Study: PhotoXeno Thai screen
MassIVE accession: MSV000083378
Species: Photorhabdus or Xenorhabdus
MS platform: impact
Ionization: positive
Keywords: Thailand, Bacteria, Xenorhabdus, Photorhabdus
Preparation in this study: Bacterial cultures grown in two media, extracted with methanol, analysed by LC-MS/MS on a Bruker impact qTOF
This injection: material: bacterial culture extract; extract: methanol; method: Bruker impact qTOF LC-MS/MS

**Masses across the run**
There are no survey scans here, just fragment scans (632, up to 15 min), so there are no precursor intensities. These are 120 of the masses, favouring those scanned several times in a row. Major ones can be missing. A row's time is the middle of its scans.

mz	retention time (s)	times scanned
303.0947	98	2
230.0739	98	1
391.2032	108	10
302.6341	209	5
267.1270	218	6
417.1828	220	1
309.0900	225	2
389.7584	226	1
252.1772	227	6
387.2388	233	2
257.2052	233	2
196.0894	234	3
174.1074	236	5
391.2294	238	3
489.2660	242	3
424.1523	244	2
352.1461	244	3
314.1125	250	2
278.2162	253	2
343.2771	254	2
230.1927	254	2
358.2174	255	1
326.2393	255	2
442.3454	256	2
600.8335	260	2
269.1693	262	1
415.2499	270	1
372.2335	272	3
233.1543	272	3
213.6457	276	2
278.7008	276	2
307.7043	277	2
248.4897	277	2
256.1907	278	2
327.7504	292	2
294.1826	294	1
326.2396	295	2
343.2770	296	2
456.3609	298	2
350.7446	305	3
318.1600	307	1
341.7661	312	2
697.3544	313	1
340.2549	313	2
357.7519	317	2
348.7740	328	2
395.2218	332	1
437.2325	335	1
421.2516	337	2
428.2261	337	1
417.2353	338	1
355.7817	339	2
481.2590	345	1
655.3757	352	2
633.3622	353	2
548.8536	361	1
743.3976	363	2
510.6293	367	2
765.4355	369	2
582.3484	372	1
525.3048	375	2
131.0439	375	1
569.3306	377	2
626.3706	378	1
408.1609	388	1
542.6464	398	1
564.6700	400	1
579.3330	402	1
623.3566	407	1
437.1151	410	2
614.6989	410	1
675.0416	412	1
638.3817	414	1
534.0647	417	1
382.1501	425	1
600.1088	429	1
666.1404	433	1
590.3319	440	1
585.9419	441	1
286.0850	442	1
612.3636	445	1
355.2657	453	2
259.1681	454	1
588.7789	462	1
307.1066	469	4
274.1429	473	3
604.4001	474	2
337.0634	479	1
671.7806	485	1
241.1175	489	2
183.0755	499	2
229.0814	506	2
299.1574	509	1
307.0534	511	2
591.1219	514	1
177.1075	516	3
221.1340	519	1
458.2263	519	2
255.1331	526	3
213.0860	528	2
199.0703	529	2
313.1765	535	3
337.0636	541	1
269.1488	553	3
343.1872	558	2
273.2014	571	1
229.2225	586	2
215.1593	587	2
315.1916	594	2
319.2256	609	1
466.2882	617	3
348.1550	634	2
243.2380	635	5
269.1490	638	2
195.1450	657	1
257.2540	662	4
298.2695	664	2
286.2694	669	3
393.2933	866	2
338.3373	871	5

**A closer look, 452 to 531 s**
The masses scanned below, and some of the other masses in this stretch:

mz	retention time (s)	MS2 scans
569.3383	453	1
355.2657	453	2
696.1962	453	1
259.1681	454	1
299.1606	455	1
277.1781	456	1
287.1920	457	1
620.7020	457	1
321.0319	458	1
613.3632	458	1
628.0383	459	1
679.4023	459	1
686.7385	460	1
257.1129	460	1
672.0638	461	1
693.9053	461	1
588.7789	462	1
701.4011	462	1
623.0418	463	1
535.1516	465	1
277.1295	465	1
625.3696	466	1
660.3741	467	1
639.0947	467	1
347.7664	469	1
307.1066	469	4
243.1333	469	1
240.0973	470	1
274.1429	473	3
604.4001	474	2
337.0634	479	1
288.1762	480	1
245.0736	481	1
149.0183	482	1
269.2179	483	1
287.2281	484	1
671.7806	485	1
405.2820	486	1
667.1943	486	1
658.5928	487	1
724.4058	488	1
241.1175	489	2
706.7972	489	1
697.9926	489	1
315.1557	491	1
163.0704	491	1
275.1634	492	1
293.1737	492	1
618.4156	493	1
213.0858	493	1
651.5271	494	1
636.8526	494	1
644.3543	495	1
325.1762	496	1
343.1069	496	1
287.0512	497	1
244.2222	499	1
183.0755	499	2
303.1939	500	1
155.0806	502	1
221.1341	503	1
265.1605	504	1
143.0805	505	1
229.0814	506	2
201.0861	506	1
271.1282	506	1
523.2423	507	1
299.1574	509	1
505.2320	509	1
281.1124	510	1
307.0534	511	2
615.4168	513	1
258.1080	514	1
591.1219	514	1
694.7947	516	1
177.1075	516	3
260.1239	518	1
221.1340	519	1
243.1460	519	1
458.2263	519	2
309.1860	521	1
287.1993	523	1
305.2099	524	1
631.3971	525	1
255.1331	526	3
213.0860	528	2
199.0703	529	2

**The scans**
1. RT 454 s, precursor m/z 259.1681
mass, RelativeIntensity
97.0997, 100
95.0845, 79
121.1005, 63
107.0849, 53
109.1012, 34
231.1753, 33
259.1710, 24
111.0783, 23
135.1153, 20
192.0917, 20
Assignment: Tentative composition C17H23O2+. This scan alone may not settle the call. (p = 0.64).
Ranked candidates for C17H22O2 [M+H]+: 3,7-dimethylocta-1,6-dien-3-yl benzoate, C=CC(C)(CCC=C(C)C)OC(=O)c1ccccc1 0.18; not listed 0.82
Peaks: 95.0845: C7H11+ (loss of C10H12O2); 97.0997: C7H13+ (loss of C10H10O2); 107.0849: C8H11+ (loss of C9H12O2); 109.1012: C8H13+ (loss of C9H10O2); 111.0783: C7H11O+ (loss of C10H12O); 121.1005: C9H13+ (loss of C8H10O2); 135.1153: C10H15+ (loss of C7H8O2); 231.1753: C16H23O+ (loss of CO)

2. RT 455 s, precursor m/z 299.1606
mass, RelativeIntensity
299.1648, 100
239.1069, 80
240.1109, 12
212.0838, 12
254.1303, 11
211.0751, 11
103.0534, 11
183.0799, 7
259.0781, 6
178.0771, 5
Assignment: Probably not a sample metabolite as such: calcium adduct ion, CaC13H27N2O3+. (p = 0.57)

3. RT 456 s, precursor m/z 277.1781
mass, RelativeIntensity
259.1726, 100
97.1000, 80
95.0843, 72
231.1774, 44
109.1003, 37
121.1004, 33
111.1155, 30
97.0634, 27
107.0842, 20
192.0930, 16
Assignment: Low-mass fragments fit 111.1155 C8H15+, 97.1000 C7H13+. No confident formula. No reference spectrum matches.

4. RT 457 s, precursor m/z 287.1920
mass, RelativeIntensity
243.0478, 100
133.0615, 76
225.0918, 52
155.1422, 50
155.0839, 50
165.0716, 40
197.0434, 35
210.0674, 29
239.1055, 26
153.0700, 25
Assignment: Tentative composition C14H27N2O4+. This scan alone may not settle the call. Some main peaks are unassigned, so the spectrum may be mixed.

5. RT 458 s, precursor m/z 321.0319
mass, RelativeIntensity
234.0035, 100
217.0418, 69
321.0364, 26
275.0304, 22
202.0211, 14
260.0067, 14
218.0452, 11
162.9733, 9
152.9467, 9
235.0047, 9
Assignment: Ion C14H13N2O3S2+, likely [M+H]+ of C14H12N2O3S2; structure open. (p = 0.78).
Ranked candidates for C14H12N2O3S2 [M+H]+: COc1ccccc1-c1nc(C2=NC(C(=O)O)CS2)cs1 (in silico) 0.13; not listed 0.87
Peaks: 217.0418: C11H9N2OS+ (loss of C3H4O2S); 234.0035: C11H8NOS2+ (loss of C3H5NO2); 275.0304: C13H11N2OS2+ (loss of CH2O2); 321.0364: C14H13N2O3S2+ precursor

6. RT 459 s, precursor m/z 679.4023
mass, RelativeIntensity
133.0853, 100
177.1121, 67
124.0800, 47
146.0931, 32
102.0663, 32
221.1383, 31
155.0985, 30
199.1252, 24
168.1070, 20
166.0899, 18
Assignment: [M+H]+ of C30H62O16; best candidate, uncertain: HO-PEG15-OH, OCCOCCOCCOCCOCCOCCOCCOCCOCCOCCOCCOCCOCCOCCOCCO. (p = 0.61). Likely class: Organooxygen compounds.
Ranked candidates for C30H62O16 [M+H]+: HO-PEG15-OH, OCCOCCOCCOCCOCCOCCOCCOCCOCCOCCOCCOCCOCCOCCOCCO 0.61; not listed 0.39
Peaks: 221.1383: C10H21O5+

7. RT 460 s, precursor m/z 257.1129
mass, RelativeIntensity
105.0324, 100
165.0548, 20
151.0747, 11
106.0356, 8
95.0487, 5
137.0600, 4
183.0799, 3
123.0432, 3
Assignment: Candidate ion formulas, none certain: C16H17O3+ 0.65; C11H17N2O5+ 0.28. If C16H17O3+: fragments: 165.0548 C9H9O3+, 151.0747 C9H11O2+, 105.0324 C7H5O+, 95.0487 C6H7O+. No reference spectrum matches.

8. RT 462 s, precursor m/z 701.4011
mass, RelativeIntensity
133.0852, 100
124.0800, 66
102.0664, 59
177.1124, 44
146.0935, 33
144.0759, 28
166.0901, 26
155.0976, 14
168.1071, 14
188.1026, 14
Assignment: Candidate ion formulas, none certain: C42H52F3N4O2+ 0.36. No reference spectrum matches.

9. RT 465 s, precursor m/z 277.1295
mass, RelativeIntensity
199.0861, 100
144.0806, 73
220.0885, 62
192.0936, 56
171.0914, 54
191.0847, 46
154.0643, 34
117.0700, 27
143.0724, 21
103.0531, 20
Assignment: Probably not a sample metabolite as such: calcium adduct ion, CaC11H25O5+. (p = 0.58)

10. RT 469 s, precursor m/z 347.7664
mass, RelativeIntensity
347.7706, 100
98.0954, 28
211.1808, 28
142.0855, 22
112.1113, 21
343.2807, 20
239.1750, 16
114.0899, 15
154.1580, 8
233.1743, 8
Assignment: Low-mass fragments fit 112.1113 C7H14N+, 98.0954 C6H12N+. No confident formula. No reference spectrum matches.

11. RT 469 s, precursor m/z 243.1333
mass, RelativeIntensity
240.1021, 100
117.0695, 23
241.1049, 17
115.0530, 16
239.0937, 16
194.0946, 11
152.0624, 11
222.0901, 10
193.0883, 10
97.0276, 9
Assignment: Tentative composition C16H19O2+. This scan alone may not settle the call. Some main peaks are unassigned, so the spectrum may be mixed.

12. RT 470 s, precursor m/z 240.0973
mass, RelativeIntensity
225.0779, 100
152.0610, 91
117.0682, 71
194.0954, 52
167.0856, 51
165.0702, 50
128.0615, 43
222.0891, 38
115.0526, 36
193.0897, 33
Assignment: Tentative composition C15H14NO2+. (p = 0.73).
Peaks: 115.0526: C9H7+ (loss of C6H7NO2); 117.0682: C9H9+ (loss of C6H5NO2); 165.0702: C13H9+ (loss of C2H5NO2); 167.0856: C13H11+ (loss of C2H3NO2); 194.0954: C14H12N+ (loss of CH2O2); 222.0891: C15H12NO+ (loss of H2O)

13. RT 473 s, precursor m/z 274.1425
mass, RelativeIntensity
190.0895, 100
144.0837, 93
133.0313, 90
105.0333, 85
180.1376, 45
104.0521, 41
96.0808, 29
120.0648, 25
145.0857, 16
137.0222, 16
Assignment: Tentative composition C16H20NO3+. This scan alone may not settle the call. Some main peaks are unassigned, so the spectrum may be mixed.

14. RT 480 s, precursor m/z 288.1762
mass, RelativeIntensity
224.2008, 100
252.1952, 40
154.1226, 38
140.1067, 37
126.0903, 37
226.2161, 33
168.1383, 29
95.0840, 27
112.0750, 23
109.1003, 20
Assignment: No confident formula. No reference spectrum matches.

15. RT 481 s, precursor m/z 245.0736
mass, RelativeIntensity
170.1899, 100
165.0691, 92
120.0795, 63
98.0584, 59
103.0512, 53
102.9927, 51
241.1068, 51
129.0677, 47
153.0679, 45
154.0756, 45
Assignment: No confident formula. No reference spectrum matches.

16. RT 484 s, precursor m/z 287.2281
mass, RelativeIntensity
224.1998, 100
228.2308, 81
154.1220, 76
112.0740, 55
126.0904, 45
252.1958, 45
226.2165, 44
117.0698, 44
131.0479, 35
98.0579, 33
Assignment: Candidate ion formulas, none certain: C15H31N2O3+ 0.12. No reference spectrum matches.

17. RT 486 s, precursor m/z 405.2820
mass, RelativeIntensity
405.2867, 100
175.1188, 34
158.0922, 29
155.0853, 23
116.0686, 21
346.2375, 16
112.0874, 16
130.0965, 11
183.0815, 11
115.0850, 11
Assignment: Ion C22H37N4O3+, likely [M+H]+ of C22H36N4O3; structure open. (p = 0.81). Likely class: Carboxylic acids and derivatives.
Peaks: 112.0874: C5H10N3+; 115.0850: C5H11N2O+; 130.0965: C5H12N3O+; 155.0853: C12H11+; 158.0922: C6H12N3O2+; 175.1188: C6H15N4O2+; 183.0815: C13H11O+; 346.2375: C21H32NO3+ (loss of CH5N3); 405.2867: C22H37N4O3+ precursor

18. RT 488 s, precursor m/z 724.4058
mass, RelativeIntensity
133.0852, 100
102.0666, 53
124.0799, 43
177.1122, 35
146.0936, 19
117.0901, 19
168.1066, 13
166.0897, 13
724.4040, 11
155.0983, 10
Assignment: Tentative composition C34H62NO15+. (p = 0.50).
Peaks: 117.0901: C6H13O2+; 724.4040: C34H62NO15+ precursor

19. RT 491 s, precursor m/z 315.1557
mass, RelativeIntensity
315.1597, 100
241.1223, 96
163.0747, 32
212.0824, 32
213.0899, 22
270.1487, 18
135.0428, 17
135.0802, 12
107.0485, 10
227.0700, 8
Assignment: Probably not a sample metabolite as such: calcium adduct ion, CaC13H27N2O4+. (p = 0.54)

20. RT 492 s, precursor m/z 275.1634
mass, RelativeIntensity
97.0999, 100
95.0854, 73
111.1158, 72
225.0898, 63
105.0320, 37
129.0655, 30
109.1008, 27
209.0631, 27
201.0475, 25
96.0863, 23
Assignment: Low-mass fragments fit 111.1158 C8H15+, 97.0999 C7H13+, 95.0854 C7H11+. No confident formula. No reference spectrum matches.

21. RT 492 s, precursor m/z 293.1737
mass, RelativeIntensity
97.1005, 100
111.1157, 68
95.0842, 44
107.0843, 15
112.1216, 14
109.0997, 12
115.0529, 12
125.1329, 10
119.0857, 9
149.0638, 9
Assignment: Candidate ion formulas, none certain: C17H25O4+ 0.65; C18H21N4+ 0.35. The first would be C17H24O4 as [M+H]+. If C17H25O4+: fragment formulas: 125.1329 C9H17+, 119.0857 C9H11+, 115.0529 C9H7+, 111.1157 C8H15+, 109.0997 C8H13+, 107.0843 C8H11+, 97.1005 C7H13+, 95.0842 C7H11+. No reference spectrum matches.

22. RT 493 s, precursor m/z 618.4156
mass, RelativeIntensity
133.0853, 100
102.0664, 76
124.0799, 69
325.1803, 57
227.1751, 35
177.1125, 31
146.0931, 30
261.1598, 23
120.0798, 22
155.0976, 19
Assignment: Ion C33H56N5O6+, likely [M+H]+ of C33H55N5O6; structure open. This scan alone may not settle the call. (p = 0.89).
Peaks: 102.0664: C3H8N3O+; 120.0798: C8H10N+; 227.1751: C12H23N2O2+

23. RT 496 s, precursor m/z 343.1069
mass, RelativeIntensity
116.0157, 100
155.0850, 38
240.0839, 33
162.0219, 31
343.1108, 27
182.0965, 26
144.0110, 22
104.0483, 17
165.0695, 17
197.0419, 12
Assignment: Tentative composition C18H19N2O3S+. (p = 0.57).
Peaks: 104.0483: C7H6N+; 116.0157: C4H6NOS+; 144.0110: C5H6NO2S+ (loss of C13H13NO); 155.0850: C12H11+ (loss of C6H8N2O3S); 162.0219: C5H8NO3S+ (loss of C13H11N); 182.0965: C13H12N+ (loss of C5H7NO3S); 197.0419: C13H9S+ (loss of C5H10N2O3); 240.0839: C15H14NS+ (loss of C3H5NO3); 343.1108: C18H19N2O3S+ precursor

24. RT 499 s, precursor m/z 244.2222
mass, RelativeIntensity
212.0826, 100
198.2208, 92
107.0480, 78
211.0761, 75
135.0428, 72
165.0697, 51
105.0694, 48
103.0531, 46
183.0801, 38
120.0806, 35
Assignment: No confident formula. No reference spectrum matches.

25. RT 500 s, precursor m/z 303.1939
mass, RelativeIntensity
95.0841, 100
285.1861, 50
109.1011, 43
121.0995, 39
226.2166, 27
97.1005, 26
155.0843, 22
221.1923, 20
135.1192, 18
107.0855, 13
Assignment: Tentative composition C19H27O3+. This scan alone may not settle the call. (p = 0.78).
Peaks: 95.0841: C7H11+; 97.1005: C7H13+; 107.0855: C8H11+ (loss of C11H16O3); 109.1011: C8H13+ (loss of C11H14O3); 121.0995: C9H13+ (loss of C10H14O3); 155.0843: C12H11+ (loss of C7H16O3); 285.1861: C19H25O2+ (loss of H2O)

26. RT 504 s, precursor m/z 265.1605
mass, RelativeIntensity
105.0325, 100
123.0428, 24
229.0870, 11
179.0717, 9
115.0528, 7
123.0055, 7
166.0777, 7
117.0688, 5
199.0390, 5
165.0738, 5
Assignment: Candidate ion formulas, none certain: C12H25O6+ 0.29. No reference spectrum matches.

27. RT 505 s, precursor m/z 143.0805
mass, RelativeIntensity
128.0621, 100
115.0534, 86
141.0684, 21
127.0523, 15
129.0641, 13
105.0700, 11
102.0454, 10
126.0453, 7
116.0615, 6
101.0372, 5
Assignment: Tentative composition C6H11N2O2+. Some main peaks are unassigned, so the spectrum may be mixed.

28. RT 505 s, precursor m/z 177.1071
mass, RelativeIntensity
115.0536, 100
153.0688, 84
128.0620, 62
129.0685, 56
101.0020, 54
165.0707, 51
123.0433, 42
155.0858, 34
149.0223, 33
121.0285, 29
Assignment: No confident formula. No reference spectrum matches.

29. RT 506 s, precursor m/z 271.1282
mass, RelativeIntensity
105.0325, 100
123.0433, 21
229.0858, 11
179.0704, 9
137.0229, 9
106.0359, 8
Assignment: Tentative composition C15H20NaO3+. (p = 0.51).
Peaks: 105.0325: C7H5O+ (loss of C8H15NaO2); 123.0433: C7H7O2+ (loss of C8H13NaO); 137.0229: C7H5O3+ (loss of C8H15Na); 179.0704: C10H11O3+ (loss of C5H9Na)

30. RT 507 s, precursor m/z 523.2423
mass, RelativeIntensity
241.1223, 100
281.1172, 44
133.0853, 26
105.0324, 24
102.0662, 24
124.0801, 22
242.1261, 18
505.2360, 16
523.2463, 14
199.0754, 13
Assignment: Precursor loses H2O to 505.2360. Candidate ion formulas, none certain: C34H35O5+ 0.13. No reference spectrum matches.

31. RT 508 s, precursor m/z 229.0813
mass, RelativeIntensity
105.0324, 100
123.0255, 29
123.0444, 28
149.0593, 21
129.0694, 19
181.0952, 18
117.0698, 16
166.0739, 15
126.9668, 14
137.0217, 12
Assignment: Candidate ion formulas, none certain: C9H13N2O5+ 0.09. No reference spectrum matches.

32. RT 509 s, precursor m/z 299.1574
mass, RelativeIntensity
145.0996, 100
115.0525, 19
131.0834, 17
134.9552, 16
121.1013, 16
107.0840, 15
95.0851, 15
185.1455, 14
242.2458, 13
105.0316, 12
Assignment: Low-mass fragments fit 121.1013 C9H13+. Candidate ion formulas, none certain: C14H23N2O5+ 0.26. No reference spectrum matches.

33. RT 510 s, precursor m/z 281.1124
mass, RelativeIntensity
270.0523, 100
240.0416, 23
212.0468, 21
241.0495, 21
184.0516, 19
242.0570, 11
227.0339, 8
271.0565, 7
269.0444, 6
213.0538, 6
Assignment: Likely metal adduct ion. (p = 0.71)

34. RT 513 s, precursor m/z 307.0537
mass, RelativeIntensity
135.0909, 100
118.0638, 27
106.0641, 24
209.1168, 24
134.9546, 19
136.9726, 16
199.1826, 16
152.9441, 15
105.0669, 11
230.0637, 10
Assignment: Candidate ion formulas, none certain: C14H15N2O2S2+ 0.08. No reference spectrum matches.

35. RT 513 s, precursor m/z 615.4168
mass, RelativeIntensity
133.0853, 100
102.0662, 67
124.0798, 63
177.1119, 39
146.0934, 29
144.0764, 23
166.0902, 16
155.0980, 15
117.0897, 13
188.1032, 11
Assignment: Tentatively GameXPeptide F, CC(C)CC1NC(=O)C(Cc2ccc(N)cc2)NC(=O)C(CC(C)C)NC(=O)C(CC(C)C)NC(=O)C(CC(C)C)NC1=O or a related isomer (C33H54N6O5, [M+H]+). (p = 0.66). Likely class: Carboxylic acids and derivatives. This scan alone may not settle the call.
Peaks: 102.0662: C3H8N3O+; 117.0897: C6H13O2+

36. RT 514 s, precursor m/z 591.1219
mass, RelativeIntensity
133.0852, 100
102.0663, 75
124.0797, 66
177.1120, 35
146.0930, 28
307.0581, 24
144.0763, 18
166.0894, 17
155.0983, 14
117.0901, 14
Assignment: Composition C32H24NaO10+; not identified further.

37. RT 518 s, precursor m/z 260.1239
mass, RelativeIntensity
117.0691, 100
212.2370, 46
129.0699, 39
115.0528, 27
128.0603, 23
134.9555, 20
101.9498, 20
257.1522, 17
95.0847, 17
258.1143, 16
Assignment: Tentative composition C15H18NO3+. (p = 0.61).
Peaks: 95.0847: C7H11+ (loss of C8H7NO3); 115.0528: C9H7+ (loss of C6H11NO3); 117.0691: C9H9+ (loss of C6H9NO3); 129.0699: C10H9+ (loss of C5H9NO3)

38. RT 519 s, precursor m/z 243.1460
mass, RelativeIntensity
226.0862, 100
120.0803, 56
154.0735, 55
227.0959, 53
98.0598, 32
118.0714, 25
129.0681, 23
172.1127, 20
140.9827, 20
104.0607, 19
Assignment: Tentative composition C15H19N2O+. This scan alone may not settle the call. Some main peaks are unassigned, so the spectrum may be mixed.

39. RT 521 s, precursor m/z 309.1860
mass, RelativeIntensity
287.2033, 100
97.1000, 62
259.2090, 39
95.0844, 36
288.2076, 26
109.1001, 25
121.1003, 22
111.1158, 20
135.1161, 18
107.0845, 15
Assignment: Low-mass fragments fit 111.1158 C8H15+, 97.1000 C7H13+. No confident formula. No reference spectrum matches.

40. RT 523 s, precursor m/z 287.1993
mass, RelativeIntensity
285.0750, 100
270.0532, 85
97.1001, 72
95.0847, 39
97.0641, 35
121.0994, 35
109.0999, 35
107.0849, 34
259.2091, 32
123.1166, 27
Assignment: Tentative composition C19H27O2+. This ion alone may not settle the call. Some main peaks are unassigned, so the spectrum may be mixed.

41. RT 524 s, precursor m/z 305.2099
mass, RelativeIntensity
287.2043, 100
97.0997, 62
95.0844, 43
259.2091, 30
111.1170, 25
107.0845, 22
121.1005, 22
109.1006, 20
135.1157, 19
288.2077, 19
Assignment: Tentative composition C19H29O3+. This scan alone may not settle the call. (p = 0.80).
Peaks: 95.0844: C7H11+; 97.0997: C7H13+; 107.0845: C8H11+ (loss of C11H18O3); 109.1006: C8H13+ (loss of C11H16O3); 111.1170: C8H15+ (loss of C11H14O3); 121.1005: C9H13+ (loss of C10H16O3); 135.1157: C10H15+ (loss of C9H14O3)

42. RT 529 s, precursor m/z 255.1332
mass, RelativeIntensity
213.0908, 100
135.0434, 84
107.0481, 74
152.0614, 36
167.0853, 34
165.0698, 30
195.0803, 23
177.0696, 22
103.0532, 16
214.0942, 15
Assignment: Candidate ion formulas, none certain: C17H19O2+ 0.38. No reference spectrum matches.

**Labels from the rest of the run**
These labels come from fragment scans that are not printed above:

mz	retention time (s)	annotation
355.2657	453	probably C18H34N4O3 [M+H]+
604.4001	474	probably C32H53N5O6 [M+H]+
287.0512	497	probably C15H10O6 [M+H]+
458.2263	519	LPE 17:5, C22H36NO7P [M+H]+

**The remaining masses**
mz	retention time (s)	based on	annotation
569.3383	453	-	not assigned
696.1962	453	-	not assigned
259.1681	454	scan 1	tentatively C17H23O2+
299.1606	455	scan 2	probably a calcium adduct ion
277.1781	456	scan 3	not assigned
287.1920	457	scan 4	tentatively C14H27N2O4+ (the spectrum may be mixed)
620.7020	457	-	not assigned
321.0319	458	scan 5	probably C14H12N2O3S2 [M+H]+
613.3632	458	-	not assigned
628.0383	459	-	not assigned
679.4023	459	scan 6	tentatively HO-PEG15-OH, C30H62O16 [M+H]+, usually a lab contaminant
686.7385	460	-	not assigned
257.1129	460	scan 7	not assigned
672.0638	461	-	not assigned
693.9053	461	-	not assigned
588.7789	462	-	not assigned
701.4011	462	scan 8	not assigned
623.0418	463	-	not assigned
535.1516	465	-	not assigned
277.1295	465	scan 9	probably a calcium adduct ion
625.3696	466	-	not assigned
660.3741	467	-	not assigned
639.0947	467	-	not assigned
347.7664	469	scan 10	not assigned
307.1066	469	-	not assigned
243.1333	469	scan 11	tentatively C16H19O2+ (the spectrum may be mixed)
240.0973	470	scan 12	tentatively C15H14NO2+
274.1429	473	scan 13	tentatively C16H20NO3+ (the spectrum may be mixed)
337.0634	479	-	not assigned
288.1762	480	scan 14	not assigned
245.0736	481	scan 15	not assigned
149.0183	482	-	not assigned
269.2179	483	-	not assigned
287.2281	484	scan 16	not assigned
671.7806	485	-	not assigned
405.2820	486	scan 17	probably C22H36N4O3 [M+H]+
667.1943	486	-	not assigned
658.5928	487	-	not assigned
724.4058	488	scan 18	tentatively C34H62NO15+
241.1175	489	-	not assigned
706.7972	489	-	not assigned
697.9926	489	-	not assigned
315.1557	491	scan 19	probably a calcium adduct ion
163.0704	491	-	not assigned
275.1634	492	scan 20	not assigned
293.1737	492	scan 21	not assigned
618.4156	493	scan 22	probably C33H55N5O6 [M+H]+
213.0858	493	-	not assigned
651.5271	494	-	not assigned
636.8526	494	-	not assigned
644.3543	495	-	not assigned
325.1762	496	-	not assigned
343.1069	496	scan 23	tentatively C18H19N2O3S+
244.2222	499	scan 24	not assigned
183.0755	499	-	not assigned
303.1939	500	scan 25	tentatively C19H27O3+
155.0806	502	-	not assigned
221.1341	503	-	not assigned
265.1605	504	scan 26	not assigned
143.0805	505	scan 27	tentatively C6H11N2O2+ (the spectrum may be mixed)
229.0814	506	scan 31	not assigned
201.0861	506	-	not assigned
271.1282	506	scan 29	tentatively C15H20NaO3+
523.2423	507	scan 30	not assigned
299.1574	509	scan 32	not assigned
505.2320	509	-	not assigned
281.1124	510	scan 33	probably a metal adduct ion
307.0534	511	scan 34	not assigned
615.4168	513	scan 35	tentatively GameXPeptide F or an isomer, C33H54N6O5 [M+H]+
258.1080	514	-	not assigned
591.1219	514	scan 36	probably C32H24NaO10+
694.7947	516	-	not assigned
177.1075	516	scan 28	not assigned
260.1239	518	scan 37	tentatively C15H18NO3+
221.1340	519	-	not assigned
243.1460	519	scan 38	tentatively C15H19N2O+ (the spectrum may be mixed)
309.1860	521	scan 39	not assigned
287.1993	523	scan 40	tentatively C19H27O2+ (the spectrum may be mixed)
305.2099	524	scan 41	tentatively C19H29O3+
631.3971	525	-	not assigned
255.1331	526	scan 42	not assigned
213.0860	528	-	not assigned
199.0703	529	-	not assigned